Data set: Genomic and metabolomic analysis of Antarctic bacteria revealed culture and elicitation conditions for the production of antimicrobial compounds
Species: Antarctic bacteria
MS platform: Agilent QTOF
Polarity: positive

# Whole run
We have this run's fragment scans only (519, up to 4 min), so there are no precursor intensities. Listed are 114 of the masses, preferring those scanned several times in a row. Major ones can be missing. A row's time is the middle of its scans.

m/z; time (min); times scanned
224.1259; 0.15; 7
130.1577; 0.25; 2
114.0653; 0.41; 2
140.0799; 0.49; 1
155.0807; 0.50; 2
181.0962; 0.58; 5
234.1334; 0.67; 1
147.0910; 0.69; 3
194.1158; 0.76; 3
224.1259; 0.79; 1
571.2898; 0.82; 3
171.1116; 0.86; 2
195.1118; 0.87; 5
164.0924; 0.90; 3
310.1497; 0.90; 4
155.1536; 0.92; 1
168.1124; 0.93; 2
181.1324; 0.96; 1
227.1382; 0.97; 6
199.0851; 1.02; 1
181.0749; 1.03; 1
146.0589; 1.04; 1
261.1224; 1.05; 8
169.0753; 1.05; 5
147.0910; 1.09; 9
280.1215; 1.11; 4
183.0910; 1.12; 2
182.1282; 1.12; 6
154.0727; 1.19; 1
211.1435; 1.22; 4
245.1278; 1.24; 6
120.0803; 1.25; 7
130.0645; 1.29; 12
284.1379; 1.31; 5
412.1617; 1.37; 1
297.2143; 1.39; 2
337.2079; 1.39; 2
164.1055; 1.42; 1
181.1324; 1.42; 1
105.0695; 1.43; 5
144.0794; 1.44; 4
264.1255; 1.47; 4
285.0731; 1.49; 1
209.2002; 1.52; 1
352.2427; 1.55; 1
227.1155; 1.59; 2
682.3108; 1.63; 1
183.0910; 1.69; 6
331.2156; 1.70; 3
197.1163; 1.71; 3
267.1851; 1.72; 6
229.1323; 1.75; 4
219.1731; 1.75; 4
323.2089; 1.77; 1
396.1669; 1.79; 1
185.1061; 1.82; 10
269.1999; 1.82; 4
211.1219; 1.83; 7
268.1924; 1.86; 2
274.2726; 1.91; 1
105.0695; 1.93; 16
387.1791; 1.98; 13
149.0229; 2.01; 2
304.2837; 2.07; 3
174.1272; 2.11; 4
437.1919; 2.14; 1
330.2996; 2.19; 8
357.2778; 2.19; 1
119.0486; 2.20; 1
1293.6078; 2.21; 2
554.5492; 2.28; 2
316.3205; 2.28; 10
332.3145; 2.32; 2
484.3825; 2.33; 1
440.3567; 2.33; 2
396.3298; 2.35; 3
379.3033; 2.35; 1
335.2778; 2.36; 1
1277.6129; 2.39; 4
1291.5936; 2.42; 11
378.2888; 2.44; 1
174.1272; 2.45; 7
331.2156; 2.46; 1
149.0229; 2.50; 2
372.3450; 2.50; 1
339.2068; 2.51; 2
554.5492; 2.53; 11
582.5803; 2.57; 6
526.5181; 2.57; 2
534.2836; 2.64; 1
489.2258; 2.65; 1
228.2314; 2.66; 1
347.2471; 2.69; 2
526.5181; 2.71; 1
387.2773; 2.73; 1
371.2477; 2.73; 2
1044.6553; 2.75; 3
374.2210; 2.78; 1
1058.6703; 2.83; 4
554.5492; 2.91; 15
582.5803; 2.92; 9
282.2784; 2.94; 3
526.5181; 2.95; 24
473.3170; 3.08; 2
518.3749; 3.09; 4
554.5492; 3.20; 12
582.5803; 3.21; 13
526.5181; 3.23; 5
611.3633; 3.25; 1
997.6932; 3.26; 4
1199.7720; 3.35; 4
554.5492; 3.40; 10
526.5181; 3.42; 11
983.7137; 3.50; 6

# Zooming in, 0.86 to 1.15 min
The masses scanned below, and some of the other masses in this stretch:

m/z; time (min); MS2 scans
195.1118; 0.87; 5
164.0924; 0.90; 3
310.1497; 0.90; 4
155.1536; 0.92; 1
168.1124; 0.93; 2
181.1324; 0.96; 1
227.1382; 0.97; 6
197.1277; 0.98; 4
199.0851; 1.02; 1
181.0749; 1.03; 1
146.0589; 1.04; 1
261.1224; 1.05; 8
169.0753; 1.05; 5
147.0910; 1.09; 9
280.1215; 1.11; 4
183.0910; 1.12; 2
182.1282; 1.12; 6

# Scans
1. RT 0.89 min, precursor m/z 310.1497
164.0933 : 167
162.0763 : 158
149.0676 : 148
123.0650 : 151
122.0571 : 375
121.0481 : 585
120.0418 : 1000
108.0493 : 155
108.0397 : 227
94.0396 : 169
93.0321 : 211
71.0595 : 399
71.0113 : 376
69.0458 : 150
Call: [M+H]+ of C13H19N5O4; a weak lead is COC1C(CO)OC(n2cnc3c(N(C)C)ncnc32)C1O or something close to it. Class: Purine nucleosides.
Structure candidates for C13H19N5O4 [M+H]+, most likely first: COC1C(CO)OC(n2cnc3c(N(C)C)ncnc32)C1O (0.14); COC1C(O)C(CO)OC1n1cnc2c(N(C)C)ncnc21 (0.05); COCC1OC(n2cnc3c(N(C)C)ncnc32)C(O)C1O (in silico) (0.05); other (0.76)
Assigned peaks: 164.0933 C7H10N5+; 121.0481 C4H9O4+; 94.0396 C4H4N3+; 71.0595 C3H7N2+; 69.0458 C3H5N2+

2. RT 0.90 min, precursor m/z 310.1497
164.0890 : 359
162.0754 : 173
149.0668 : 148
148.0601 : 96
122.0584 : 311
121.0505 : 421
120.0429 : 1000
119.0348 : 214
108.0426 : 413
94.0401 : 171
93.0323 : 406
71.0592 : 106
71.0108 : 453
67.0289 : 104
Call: [M+H]+ of C13H19N5O4; a weak lead is COC1C(CO)OC(n2cnc3c(N(C)C)ncnc32)C1O or something close to it.
Structure candidates for C13H19N5O4 [M+H]+, most likely first: COC1C(CO)OC(n2cnc3c(N(C)C)ncnc32)C1O (0.14); COC1C(O)C(CO)OC1n1cnc2c(N(C)C)ncnc21 (0.05); COCC1OC(n2cnc3c(N(C)C)ncnc32)C(O)C1O (in silico) (0.05); other (0.76)
Assigned peaks: 94.0401 C4H4N3+; 93.0323 C6H5O+; 71.0592 C3H7N2+; 67.0289 C3H3N2+

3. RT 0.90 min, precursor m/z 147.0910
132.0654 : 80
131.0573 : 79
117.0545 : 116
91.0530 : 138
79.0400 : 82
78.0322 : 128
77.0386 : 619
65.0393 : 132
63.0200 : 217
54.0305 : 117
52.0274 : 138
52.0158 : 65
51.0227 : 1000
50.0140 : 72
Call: [M+H]+ of C9H10N2, probably Dimethylbenzimidazole, Cc1cc2nc[nH]c2cc1C.
Structure candidates for C9H10N2 [M+H]+, most likely first: Dimethylbenzimidazole, Cc1cc2nc[nH]c2cc1C (0.70); other (0.30)
Assigned peaks: 91.0530 C7H7+ loss of C2H4N2; 78.0322 C5H4N+ loss of C4H7N; 77.0386 C6H5+ phenyl; 65.0393 C5H5+ loss of C4H6N2; 51.0227 C4H3+ loss of C5H8N2

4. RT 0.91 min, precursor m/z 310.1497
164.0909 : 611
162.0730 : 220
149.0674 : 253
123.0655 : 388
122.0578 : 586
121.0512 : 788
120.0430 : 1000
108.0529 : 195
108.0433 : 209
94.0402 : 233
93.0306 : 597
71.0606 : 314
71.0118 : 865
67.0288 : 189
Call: Ion formula C13H20N5O4+; adduct and structure open.
Assigned peaks: 121.0512 C5H5N4+; 120.0430 C7H6NO+; 108.0433 C6H6NO+; 94.0402 C4H4N3+; 71.0606 C3H7N2+; 71.0118 C3H3O2+; 67.0288 C3H3N2+

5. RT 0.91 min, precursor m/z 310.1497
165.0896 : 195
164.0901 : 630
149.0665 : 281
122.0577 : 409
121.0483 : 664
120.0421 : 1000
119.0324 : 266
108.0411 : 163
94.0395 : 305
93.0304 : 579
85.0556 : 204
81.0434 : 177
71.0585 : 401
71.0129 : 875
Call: Ion formula C13H20N5O4+; adduct and structure open.
Assigned peaks: 165.0896 C10H13O2+; 164.0901 C6H14NO4+; 121.0483 C4H9O4+; 94.0395 C4H4N3+; 81.0434 C4H5N2+; 71.0129 C3H3O2+

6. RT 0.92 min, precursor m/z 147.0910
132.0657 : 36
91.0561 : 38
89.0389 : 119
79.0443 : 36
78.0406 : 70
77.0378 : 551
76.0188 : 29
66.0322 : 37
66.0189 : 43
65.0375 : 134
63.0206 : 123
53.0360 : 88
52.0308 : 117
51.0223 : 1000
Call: [M+H]+ of C9H10N2, probably Dimethylbenzimidazole, Cc1cc2nc[nH]c2cc1C.
Structure candidates for C9H10N2 [M+H]+, most likely first: Dimethylbenzimidazole, Cc1cc2nc[nH]c2cc1C (0.73); other (0.27)
Assigned peaks: 89.0389 C7H5+ loss of C2H6N2; 77.0378 C6H5+ phenyl; 65.0375 C5H5+ loss of C4H6N2; 51.0223 C4H3+ loss of C5H8N2

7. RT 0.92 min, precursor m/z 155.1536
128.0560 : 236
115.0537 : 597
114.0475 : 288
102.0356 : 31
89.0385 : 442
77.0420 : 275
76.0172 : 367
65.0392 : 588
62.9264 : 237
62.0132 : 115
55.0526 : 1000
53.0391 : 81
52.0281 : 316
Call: Ion formula C9H19N2+; adduct and structure open. This scan alone may not settle the call. Much of the strong signal is not assigned to this ion.

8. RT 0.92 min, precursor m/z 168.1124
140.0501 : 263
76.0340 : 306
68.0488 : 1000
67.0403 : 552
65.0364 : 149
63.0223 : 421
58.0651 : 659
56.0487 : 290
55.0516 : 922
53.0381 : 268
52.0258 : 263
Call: Likely formula C8H13N3O ([M+H]+, ion C8H14N3O+).
Structure candidates for C8H13N3O [M+H]+, most likely first: CN1CCc2nc(N)oc2CC1 (0.10); O=NN1C=CN(CC2CC2)CC1 (in silico) (0.05); (dicyclopropylmethylideneamino)urea, NC(=O)NN=C(C1CC1)C1CC1 (0.03); other (0.82)
Assigned peaks: 68.0488 C4H6N+; 63.0223 C5H3+; 58.0651 C3H8N+; 56.0487 C3H6N+; 53.0381 C4H5+

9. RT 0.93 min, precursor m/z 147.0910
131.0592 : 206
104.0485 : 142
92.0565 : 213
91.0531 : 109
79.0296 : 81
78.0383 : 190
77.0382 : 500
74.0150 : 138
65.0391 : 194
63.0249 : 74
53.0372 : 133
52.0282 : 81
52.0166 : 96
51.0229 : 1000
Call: [M+H]+ of C9H10N2, probably Dimethylbenzimidazole, Cc1cc2nc[nH]c2cc1C.
Structure candidates for C9H10N2 [M+H]+, most likely first: Dimethylbenzimidazole, Cc1cc2nc[nH]c2cc1C (0.71); other (0.29)
Assigned peaks: 131.0592 C8H7N2+ loss of CH4; 104.0485 C7H6N+ loss of C2H5N; 91.0531 C7H7+ loss of C2H4N2; 79.0296 C4H3N2+ loss of C5H8; 77.0382 C6H5+ phenyl; 65.0391 C5H5+ loss of C4H6N2; 53.0372 C4H5+ loss of C5H6N2; 52.0166 C3H2N+ loss of C6H9N; 51.0229 C4H3+ loss of C5H8N2

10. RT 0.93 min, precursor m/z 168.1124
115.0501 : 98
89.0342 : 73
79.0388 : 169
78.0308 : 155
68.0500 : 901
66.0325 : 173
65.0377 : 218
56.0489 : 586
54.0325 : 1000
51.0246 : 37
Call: Likely formula C8H13N3O ([M+H]+, ion C8H14N3O+).
Structure candidates for C8H13N3O [M+H]+, most likely first: (dicyclopropylmethylideneamino)urea, NC(=O)NN=C(C1CC1)C1CC1 (0.14); N#CCCN(CCO)CCC#N (0.03); other (0.83)
Assigned peaks: 68.0500 C4H6N+; 66.0325 C4H4N+; 65.0377 C5H5+; 56.0489 C3H6N+; 54.0325 C3H4N+

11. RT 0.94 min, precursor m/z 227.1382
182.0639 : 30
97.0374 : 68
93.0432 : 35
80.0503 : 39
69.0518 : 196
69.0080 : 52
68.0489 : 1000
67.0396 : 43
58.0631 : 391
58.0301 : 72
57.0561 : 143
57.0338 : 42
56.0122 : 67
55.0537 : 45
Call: Likely formula C11H18N2O3 ([M+H]+, ion C11H19N2O3+).
Structure candidates for C11H18N2O3 [M+H]+, most likely first: CC(C)CC1NC(=O)C2C(O)CCN2C1=O (0.10); cyclo(L-Leu-L-4-Hyp), CC(C)CC1NC(=O)C2CC(O)CN2C1=O (0.09); CCC(C)C1NC(=O)C2C(O)CCN2C1=O (0.06); CCC(C)C1NC(=O)C2CC(O)CN2C1=O (0.04); other (0.71)
Assigned peaks: 69.0080 C2HN2O+; 68.0489 C4H6N+; 58.0301 C2H4NO+; 57.0338 C3H5O+; 56.0122 C2H2NO+; 55.0537 C4H7+

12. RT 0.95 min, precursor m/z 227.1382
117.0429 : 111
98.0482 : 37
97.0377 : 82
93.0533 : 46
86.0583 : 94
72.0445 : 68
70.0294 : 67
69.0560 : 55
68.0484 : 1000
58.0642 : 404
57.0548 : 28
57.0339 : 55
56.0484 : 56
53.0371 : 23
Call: Likely formula C11H18N2O3 ([M+H]+, ion C11H19N2O3+).
Structure candidates for C11H18N2O3 [M+H]+, most likely first: CC(C)CC1NC(=O)C2C(O)CCN2C1=O (0.10); cyclo(L-Leu-L-4-Hyp), CC(C)CC1NC(=O)C2CC(O)CN2C1=O (0.09); CCC(C)C1NC(=O)C2C(O)CCN2C1=O (0.06); CCC(C)C1NC(=O)C2CC(O)CN2C1=O (0.04); other (0.71)
Assigned peaks: 117.0429 C7H5N2+; 97.0377 C4H5N2O+; 93.0533 C3H9O3+; 86.0583 C4H8NO+; 72.0445 C3H6NO+; 70.0294 C3H4NO+; 68.0484 C4H6N+; 58.0642 C3H8N+; 57.0339 C3H5O+; 56.0484 C3H6N+

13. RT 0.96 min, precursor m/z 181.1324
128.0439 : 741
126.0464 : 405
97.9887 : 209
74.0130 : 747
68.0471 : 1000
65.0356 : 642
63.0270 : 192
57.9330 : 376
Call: Ion formula C10H17N2O+; adduct and structure open. This scan alone may not settle the call. Much of the strong signal is not assigned to this ion.

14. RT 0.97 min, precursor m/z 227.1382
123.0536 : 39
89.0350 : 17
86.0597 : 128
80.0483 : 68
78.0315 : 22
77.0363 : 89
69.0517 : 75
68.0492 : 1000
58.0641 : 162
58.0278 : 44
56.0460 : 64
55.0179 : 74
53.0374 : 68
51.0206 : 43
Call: [M+H]+ of C11H18N2O3; a weak lead is cyclo(L-Leu-L-4-Hyp), CC(C)CC1NC(=O)C2CC(O)CN2C1=O or something close to it.
Structure candidates for C11H18N2O3 [M+H]+, most likely first: cyclo(L-Leu-L-4-Hyp), CC(C)CC1NC(=O)C2CC(O)CN2C1=O (0.22); CC(C)CC1NC(=O)C2C(O)CCN2C1=O (0.06); CCC(C)C1NC(=O)C2CC(O)CN2C1=O (0.04); CCC(C)C1NC(=O)C2C(O)CCN2C1=O (0.04); other (0.64)
Assigned peaks: 86.0597 C4H8NO+; 80.0483 C5H6N+; 68.0492 C4H6N+; 58.0641 C3H8N+; 58.0278 C2H4NO+; 55.0179 C3H3O+; 53.0374 C4H5+

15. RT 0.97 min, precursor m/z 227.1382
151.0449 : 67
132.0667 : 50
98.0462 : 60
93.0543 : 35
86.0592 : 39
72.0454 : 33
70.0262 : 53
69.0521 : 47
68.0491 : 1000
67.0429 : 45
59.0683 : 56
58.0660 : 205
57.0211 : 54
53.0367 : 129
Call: [M+H]+ of C11H18N2O3; a weak lead is cyclo(L-Leu-L-4-Hyp), CC(C)CC1NC(=O)C2CC(O)CN2C1=O or something close to it.
Structure candidates for C11H18N2O3 [M+H]+, most likely first: cyclo(L-Leu-L-4-Hyp), CC(C)CC1NC(=O)C2CC(O)CN2C1=O (0.22); CC(C)CC1NC(=O)C2C(O)CCN2C1=O (0.06); CCC(C)C1NC(=O)C2CC(O)CN2C1=O (0.04); CCC(C)C1NC(=O)C2C(O)CCN2C1=O (0.04); other (0.64)
Assigned peaks: 132.0667 C5H10NO3+ loss of C6H9N; 68.0491 C4H6N+; 58.0660 C3H8N+

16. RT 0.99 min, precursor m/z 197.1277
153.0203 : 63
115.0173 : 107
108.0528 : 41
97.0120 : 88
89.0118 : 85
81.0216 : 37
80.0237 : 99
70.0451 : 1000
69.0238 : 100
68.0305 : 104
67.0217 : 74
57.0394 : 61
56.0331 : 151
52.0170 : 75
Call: Best ion formula, uncertain: C10H17N2O2+. This scan alone may not settle the call. Much of the strong signal is not assigned to this ion.

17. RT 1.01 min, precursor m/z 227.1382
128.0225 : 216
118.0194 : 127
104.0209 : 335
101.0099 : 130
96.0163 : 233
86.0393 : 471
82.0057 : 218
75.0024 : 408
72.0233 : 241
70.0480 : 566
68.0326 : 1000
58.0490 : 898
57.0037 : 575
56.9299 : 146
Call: Best ion formula, uncertain: C11H19N2O3+. This scan alone may not settle the call. Much of the strong signal is not assigned to this ion.

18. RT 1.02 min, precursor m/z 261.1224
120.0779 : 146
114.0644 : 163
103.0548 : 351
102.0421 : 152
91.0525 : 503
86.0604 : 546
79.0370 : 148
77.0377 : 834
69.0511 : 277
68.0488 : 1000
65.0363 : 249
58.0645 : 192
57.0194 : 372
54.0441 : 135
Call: Likely formula C14H16N2O3 ([M+H]+, ion C14H17N2O3+). Class: Carboxylic acids and derivatives.
Structure candidates for C14H16N2O3 [M+H]+, most likely first: cyclo(Phe-4-Hyp), O=C1C(Cc2ccccc2)N=C(O)C2CC(O)CN12 (0.33); cyclo(-L-Phe-D-6-Hyp), O=C1C(Cc2ccccc2)N=C(O)C2(O)CCCN12 (0.07); CC12CCC(=O)N1C(Cc1ccccc1)C(=O)N2O (0.06); O=C1NC(Cc2ccccc2)C(=O)N2CCC(O)C12 (0.05); other (0.49)
Assigned peaks: 103.0548 C8H7+; 91.0525 C7H7+; 86.0604 C4H8NO+; 77.0377 C6H5+; 68.0488 C4H6N+; 58.0645 C3H8N+

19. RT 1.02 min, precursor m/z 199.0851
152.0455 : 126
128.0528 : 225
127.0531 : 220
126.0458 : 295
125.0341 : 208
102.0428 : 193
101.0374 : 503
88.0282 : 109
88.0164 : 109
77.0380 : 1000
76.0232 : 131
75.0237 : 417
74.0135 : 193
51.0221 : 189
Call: Likely formula C12H10N2O ([M+H]+, ion C12H11N2O+).
Assigned peaks: 127.0531 C10H7+ loss of C2H4N2O; 101.0374 C8H5+ loss of C4H6N2O; 77.0380 C6H5+; 51.0221 C4H3+

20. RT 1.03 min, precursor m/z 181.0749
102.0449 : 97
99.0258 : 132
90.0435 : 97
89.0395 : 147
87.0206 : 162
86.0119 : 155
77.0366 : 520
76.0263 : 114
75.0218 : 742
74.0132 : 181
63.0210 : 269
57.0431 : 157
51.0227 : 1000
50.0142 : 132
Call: Ion formula C12H9N2+; adduct and structure open. Another ion of the same compound would help confirm this.
Assigned peaks: 89.0395 C7H5+ loss of C5H4N2; 51.0227 C4H3+

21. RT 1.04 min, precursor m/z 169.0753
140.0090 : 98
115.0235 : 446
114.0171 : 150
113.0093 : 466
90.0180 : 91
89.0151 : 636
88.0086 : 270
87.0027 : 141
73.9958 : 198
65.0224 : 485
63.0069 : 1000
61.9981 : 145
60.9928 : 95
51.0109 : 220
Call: Ion formula C11H9N2+; adduct and structure open. This scan alone may not settle the call. Much of the strong signal is not assigned to this ion.

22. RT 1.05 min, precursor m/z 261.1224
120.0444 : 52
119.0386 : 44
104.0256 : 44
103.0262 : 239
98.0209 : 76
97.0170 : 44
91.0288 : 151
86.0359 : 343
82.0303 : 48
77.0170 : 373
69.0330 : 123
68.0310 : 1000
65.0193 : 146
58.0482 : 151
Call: Ion formula C14H17N2O3+; adduct and structure open. This scan alone may not settle the call. Much of the strong signal is not assigned to this ion.

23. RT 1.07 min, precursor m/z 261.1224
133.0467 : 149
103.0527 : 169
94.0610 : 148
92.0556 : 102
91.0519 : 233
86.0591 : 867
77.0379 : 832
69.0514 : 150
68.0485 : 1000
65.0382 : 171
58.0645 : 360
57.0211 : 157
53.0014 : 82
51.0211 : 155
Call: Likely formula C14H16N2O3 ([M+H]+, ion C14H17N2O3+). Class: Carboxylic acids and derivatives.
Structure candidates for C14H16N2O3 [M+H]+, most likely first: cyclo(Phe-4-Hyp), O=C1C(Cc2ccccc2)N=C(O)C2CC(O)CN12 (0.33); cyclo(-L-Phe-D-6-Hyp), O=C1C(Cc2ccccc2)N=C(O)C2(O)CCCN12 (0.07); CC12CCC(=O)N1C(Cc1ccccc1)C(=O)N2O (0.06); O=C1NC(Cc2ccccc2)C(=O)N2CCC(O)C12 (0.05); other (0.49)
Assigned peaks: 103.0527 C8H7+; 86.0591 C4H8NO+; 77.0379 C6H5+; 68.0485 C4H6N+; 65.0382 C5H5+; 58.0645 C3H8N+; 53.0014 C3HO+; 51.0211 C4H3+

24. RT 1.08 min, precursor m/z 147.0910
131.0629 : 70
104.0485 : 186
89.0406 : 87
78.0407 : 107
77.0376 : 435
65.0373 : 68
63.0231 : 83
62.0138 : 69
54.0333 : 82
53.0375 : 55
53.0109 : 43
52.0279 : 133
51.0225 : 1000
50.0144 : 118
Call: [M+H]+ of C9H10N2, probably Dimethylbenzimidazole, Cc1cc2nc[nH]c2cc1C.
Structure candidates for C9H10N2 [M+H]+, most likely first: Dimethylbenzimidazole, Cc1cc2nc[nH]c2cc1C (0.72); other (0.28)
Assigned peaks: 104.0485 C7H6N+ loss of C2H5N; 77.0376 C6H5+ phenyl; 65.0373 C5H5+ loss of C4H6N2; 63.0231 C5H3+ loss of C4H8N2; 54.0333 C3H4N+ loss of C6H7N; 53.0375 C4H5+ loss of C5H6N2; 51.0225 C4H3+ loss of C5H8N2

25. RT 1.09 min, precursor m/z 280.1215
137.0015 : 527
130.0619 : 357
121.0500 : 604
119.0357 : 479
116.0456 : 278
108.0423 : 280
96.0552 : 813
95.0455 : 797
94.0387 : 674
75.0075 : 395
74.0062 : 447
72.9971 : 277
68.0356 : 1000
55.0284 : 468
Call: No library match. Formula: undetermined. Fragments with one fitting formula: 75.0075 C2H3O3+, 55.0284 C2H3N2+.

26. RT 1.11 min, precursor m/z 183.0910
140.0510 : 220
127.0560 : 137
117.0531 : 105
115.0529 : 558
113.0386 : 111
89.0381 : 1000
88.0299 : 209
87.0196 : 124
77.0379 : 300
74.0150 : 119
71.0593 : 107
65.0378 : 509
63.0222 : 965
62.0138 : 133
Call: [M+H]+ of C12H10N2; best candidate, uncertain: Harman, Cc1nccc2c1[nH]c1ccccc12.
Structure candidates for C12H10N2 [M+H]+, most likely first: Harman, Cc1nccc2c1[nH]c1ccccc12 (0.52); Marinoquinoline A, Cc1nc2ccccc2c2cc[nH]c12 (0.03); other (0.45)
Assigned peaks: 115.0529 C9H7+ loss of C3H4N2; 113.0386 C9H5+ loss of C3H6N2; 89.0381 C7H5+ loss of C5H6N2; 77.0379 C6H5+; 65.0378 C5H5+; 63.0222 C5H3+

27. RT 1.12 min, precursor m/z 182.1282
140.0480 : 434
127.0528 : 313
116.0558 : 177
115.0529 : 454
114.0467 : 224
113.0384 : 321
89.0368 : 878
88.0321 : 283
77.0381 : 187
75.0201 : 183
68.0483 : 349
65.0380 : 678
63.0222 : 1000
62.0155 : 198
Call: Best ion formula, uncertain: C9H16N3O+.
Assigned peaks: 89.0368 C7H5+; 77.0381 C6H5+; 68.0483 C4H6N+; 65.0380 C5H5+; 63.0222 C5H3+

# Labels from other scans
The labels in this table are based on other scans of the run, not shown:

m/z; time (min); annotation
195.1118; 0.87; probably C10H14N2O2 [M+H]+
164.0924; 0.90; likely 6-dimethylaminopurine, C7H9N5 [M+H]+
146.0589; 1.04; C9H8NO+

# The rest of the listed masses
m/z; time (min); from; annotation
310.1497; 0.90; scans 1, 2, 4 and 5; tentatively COC1C(CO)OC(n2cnc3c(N(C)C)ncnc32)C1O or an isomer, C13H19N5O4 [M+H]+
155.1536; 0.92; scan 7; probably C9H19N2+ (the spectrum may be mixed)
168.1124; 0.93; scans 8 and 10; probably C8H13N3O [M+H]+
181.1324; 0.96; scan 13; probably C10H17N2O+ (the spectrum may be mixed)
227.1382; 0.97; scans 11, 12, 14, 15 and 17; tentatively cyclo(L-Leu-L-4-Hyp) or an isomer, C11H18N2O3 [M+H]+
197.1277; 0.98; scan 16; tentatively C10H17N2O2+ (the spectrum may be mixed)
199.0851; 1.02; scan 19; probably C12H10N2O [M+H]+
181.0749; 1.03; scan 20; probably C12H9N2+
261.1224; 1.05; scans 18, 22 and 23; probably C14H16N2O3 [M+H]+
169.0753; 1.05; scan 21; probably C11H9N2+ (the spectrum may be mixed)
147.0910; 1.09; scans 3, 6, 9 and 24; likely Dimethylbenzimidazole, C9H10N2 [M+H]+
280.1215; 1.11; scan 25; no label
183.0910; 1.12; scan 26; tentatively Harman, C12H10N2 [M+H]+
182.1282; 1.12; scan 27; tentatively C9H16N3O+